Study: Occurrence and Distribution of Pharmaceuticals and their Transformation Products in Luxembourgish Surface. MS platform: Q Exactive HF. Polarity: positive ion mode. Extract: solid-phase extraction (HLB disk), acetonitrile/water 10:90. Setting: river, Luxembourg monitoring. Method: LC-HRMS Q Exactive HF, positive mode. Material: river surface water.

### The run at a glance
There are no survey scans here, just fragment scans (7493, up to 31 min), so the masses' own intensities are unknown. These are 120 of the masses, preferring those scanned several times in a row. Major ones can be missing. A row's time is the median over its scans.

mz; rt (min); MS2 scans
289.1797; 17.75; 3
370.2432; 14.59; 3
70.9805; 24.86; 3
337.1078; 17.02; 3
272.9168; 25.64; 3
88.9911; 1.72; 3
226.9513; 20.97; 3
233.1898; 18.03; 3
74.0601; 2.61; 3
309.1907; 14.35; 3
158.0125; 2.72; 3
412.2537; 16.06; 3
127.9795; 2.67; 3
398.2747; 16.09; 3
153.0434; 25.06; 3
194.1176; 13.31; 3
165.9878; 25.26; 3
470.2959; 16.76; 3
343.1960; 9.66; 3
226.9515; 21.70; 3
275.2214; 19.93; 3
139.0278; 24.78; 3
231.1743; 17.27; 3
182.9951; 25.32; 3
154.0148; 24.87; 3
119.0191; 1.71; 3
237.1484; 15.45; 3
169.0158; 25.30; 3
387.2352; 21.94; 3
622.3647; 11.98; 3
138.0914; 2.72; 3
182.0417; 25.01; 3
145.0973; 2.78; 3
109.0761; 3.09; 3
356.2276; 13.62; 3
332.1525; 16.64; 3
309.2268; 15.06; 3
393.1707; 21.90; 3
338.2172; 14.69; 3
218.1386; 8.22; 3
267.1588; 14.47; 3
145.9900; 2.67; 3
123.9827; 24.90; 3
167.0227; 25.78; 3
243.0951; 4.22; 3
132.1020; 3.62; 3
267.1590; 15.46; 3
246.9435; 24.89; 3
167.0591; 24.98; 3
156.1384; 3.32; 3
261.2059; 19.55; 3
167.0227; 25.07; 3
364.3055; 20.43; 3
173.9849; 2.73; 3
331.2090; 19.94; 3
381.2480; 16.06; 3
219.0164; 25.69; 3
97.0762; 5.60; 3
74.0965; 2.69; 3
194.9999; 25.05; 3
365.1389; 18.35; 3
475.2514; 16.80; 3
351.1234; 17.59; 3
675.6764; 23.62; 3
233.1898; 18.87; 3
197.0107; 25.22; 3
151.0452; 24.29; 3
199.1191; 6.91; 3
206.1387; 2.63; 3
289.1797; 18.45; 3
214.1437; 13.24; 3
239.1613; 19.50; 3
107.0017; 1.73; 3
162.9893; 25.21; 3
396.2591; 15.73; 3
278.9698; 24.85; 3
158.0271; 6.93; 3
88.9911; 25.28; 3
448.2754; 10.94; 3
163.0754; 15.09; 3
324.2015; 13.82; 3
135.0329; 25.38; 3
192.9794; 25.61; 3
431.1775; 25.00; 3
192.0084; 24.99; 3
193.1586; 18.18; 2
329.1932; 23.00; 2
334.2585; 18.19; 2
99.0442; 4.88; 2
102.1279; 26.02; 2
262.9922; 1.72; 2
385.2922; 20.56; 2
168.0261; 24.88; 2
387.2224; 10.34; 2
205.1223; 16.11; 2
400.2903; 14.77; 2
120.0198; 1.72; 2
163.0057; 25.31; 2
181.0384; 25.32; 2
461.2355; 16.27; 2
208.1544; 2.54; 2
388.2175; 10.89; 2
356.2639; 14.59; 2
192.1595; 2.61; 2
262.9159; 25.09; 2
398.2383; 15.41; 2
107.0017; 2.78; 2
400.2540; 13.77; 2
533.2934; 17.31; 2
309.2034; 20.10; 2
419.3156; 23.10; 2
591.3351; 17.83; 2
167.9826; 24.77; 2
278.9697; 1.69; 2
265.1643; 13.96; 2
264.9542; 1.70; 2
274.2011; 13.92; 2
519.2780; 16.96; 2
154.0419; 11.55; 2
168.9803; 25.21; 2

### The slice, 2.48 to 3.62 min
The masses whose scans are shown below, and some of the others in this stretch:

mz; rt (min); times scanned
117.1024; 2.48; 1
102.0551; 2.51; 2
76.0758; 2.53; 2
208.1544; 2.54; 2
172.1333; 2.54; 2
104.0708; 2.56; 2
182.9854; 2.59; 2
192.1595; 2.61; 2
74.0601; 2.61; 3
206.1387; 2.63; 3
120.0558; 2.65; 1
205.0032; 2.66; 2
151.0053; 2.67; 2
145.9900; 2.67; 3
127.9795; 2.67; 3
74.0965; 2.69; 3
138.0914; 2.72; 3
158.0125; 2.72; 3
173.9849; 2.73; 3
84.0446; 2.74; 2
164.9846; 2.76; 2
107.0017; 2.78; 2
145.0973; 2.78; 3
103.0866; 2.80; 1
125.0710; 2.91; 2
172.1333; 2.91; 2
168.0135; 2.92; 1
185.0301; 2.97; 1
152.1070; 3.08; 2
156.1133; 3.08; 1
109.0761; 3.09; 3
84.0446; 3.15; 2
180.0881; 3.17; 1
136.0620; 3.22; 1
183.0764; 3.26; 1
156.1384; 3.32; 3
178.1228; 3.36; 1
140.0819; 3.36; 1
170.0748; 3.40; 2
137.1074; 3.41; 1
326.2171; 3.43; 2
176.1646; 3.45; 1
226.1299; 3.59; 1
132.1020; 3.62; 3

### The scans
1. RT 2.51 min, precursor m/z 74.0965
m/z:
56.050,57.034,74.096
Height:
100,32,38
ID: Ion formula C4H12N+; adduct and structure open.

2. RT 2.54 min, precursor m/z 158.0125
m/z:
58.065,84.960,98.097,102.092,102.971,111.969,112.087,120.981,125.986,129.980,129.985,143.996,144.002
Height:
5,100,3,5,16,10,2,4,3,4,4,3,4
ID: No annotation.

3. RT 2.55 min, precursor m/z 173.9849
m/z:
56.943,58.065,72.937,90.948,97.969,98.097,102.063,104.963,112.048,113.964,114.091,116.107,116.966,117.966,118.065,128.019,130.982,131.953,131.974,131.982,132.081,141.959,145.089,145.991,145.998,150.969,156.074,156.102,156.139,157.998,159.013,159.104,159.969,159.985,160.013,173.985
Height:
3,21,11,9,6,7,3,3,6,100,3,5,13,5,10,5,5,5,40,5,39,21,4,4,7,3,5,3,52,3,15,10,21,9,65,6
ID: Reads as iron adduct ion (FeC4H8NO3+). Confidence 0.97.

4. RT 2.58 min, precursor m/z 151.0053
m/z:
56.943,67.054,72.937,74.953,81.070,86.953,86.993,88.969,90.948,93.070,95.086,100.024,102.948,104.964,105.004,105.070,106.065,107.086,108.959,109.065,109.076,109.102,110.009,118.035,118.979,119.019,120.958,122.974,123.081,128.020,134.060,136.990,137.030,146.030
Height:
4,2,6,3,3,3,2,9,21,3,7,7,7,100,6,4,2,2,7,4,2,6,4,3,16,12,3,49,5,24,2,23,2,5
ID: Likely inorganic or metal-containing ion. Confidence 0.80.

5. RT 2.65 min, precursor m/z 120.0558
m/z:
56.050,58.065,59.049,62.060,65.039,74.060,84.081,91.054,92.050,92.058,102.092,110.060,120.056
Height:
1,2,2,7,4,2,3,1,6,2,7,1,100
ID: Ion formula C6H6N3+; adduct and structure open.

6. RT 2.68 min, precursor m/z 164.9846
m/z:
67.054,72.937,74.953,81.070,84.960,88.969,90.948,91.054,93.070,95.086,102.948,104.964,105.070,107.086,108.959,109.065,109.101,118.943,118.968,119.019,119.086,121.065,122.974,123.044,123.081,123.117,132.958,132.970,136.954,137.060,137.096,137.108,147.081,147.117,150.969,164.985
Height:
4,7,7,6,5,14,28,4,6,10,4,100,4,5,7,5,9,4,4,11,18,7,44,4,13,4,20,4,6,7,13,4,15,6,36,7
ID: Reads as iron adduct ion (FeC3H9O4+). Confidence 0.97.

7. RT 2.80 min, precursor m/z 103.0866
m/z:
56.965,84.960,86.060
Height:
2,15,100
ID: Ion C4H11N2O+, likely [M+H]+ of C4H10N2O; structure open. Confidence 0.82.
Peak formulas, by exact mass: 86.060: C4H8NO+ (loss of NH3)

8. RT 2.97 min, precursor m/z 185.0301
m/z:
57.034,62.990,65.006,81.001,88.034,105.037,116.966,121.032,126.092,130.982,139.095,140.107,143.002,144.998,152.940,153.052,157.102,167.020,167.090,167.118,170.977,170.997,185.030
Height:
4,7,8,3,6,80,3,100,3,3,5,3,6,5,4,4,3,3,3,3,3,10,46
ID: Ion C5H13O3S2+, likely [M+H]+ of C5H12O3S2; structure open. Confidence 0.93.
Candidates for C5H12O3S2 [M+H]+, with the chance of each: 1-methylsulfinyl-3-methylsulfonylpropane, CS(=O)CCCS(C)(=O)=O: 0.10; not listed: 0.90
Peak formulas, by exact mass: 57.034: C3H5O+; 62.990: CH3OS+; 65.006: CH5OS+; 105.037: C4H9OS+ (loss of CH4O2S); 121.032: C4H9O2S+ (loss of CH4OS); 185.030: C5H13O3S2+ (precursor)

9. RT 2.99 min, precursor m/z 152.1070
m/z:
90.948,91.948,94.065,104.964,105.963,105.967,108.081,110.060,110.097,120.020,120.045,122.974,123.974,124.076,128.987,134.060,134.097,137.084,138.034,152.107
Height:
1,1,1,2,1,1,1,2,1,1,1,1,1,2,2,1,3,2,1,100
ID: Ion C9H14NO+, likely [M+H]+ of C9H13NO; structure open.

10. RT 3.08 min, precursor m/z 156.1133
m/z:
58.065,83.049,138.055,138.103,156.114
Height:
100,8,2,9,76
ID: Ion formula C7H14N3O+; adduct and structure open. Confidence 0.99.
Peak formulas, by exact mass: 58.065: C3H8N+ (loss of C4H6N2O); 83.049: C5H7O+ (loss of C2H7N3); 138.103: C7H12N3+ (loss of H2O); 156.114: C7H14N3O+ (precursor)

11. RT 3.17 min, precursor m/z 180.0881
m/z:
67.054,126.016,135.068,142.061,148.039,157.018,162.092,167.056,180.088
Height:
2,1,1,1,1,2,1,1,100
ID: Best ion formula, uncertain: C7H10N5O+. This spectrum alone may not be enough to confirm it.

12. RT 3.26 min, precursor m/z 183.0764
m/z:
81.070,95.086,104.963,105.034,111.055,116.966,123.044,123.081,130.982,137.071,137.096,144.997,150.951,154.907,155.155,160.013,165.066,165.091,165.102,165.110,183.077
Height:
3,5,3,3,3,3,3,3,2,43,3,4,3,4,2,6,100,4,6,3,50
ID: Ion formula C8H11N2O3+; adduct and structure open. Confidence 1.00.
Peak formulas, by exact mass: 95.086: C7H11+ (loss of CN2O3); 137.071: C7H9N2O+ (loss of CH2O2); 165.066: C8H9N2O2+ (loss of H2O); 183.077: C8H11N2O3+ (precursor)

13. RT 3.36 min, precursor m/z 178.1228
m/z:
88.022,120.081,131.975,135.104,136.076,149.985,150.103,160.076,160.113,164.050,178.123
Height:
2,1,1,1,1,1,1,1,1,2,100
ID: Ion C11H16NO+, likely [M+H]+ of C11H15NO; structure open.

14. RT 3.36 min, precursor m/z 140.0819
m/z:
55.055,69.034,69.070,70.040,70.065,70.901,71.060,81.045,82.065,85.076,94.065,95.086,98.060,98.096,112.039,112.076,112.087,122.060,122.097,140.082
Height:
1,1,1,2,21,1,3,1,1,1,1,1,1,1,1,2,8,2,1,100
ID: Ion C6H10N3O+, likely [M+H]+ of C6H9N3O; structure open. Confidence 0.93.
Peak formulas, by exact mass: 69.034: C4H5O+ (loss of C2H5N3); 69.070: C5H9+ (loss of CHN3O); 70.065: C4H8N+ (loss of C2H2N2O); 71.060: C3H7N2+ (loss of C3H3NO); 98.060: C5H8NO+ (loss of CH2N2); 112.087: C5H10N3+ (loss of CO); 140.082: C6H10N3O+ (precursor)

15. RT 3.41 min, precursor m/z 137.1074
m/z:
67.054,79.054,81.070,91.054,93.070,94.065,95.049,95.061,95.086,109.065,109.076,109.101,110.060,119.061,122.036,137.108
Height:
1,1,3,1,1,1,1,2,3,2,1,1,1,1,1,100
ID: Ion formula C8H13N2+; adduct and structure open. Confidence 0.99.
Peak formulas, by exact mass: 67.054: C5H7+ (loss of C3H6N2); 79.054: C6H7+ (loss of C2H6N2); 81.070: C6H9+ (loss of C2H4N2); 91.054: C7H7+ (loss of CH6N2); 93.070: C7H9+ (loss of CH4N2); 94.065: C6H8N+ (loss of C2H5N); 95.061: C5H7N2+ (loss of C3H6); 95.086: C7H11+ (loss of CH2N2); 109.076: C6H9N2+ (loss of C2H4); 137.108: C8H13N2+ (precursor)

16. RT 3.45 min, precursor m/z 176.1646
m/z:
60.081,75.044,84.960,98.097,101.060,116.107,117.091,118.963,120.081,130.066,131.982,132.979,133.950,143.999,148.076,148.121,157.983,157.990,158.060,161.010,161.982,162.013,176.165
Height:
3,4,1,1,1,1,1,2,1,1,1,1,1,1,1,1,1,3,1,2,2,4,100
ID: Best ion formula, uncertain: C9H22NO2+.

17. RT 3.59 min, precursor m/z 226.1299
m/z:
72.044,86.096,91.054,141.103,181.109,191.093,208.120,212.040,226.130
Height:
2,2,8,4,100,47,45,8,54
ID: Ion C9H16N5O2+, likely [M+H]+ of C9H15N5O2; structure open. Confidence 0.98.
Peak formulas, by exact mass: 181.109: C8H13N4O+ (loss of CH3NO); 191.093: C9H11N4O+ (loss of H2O + NH3); 208.120: C9H14N5O+ (loss of H2O); 226.130: C9H16N5O2+ (precursor)

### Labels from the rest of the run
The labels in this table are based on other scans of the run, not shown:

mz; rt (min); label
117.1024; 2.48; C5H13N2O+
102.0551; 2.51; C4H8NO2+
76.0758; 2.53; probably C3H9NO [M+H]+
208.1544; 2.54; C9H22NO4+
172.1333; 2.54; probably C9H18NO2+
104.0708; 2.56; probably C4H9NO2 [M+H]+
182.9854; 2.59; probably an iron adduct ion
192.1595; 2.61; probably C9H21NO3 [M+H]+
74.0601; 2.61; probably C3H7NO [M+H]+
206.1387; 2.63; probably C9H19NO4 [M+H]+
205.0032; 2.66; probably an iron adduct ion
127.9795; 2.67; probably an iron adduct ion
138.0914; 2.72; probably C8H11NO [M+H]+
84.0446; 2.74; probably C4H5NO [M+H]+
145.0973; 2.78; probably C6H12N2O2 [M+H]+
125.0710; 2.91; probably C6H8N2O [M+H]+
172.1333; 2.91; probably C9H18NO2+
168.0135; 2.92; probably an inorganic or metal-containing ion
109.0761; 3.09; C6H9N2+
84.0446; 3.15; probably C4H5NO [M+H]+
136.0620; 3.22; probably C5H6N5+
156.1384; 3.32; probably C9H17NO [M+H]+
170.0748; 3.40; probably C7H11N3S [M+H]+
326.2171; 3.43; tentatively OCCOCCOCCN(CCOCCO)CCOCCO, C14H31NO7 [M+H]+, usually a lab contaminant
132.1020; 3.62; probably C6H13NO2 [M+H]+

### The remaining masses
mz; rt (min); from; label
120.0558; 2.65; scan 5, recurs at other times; probably C6H6N3+ (perhaps background, or a peak's tail)
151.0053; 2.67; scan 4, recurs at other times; probably an inorganic or metal-containing ion (perhaps background, or a peak's tail)
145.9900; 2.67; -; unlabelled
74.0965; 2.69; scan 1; probably C4H12N+
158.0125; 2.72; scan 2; unlabelled
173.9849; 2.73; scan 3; probably an iron adduct ion
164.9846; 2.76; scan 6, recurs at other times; probably an iron adduct ion (perhaps background, or a peak's tail)
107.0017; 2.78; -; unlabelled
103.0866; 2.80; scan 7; probably C4H10N2O [M+H]+
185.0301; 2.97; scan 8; probably C5H12O3S2 [M+H]+
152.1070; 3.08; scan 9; probably C9H13NO [M+H]+
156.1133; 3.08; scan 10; C7H14N3O+
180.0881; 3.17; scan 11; tentatively C7H10N5O+
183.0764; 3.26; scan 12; C8H11N2O3+
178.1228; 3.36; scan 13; probably C11H15NO [M+H]+
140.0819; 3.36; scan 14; probably C6H9N3O [M+H]+
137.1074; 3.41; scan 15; C8H13N2+
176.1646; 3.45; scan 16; tentatively C9H22NO2+
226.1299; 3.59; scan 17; probably C9H15N5O2 [M+H]+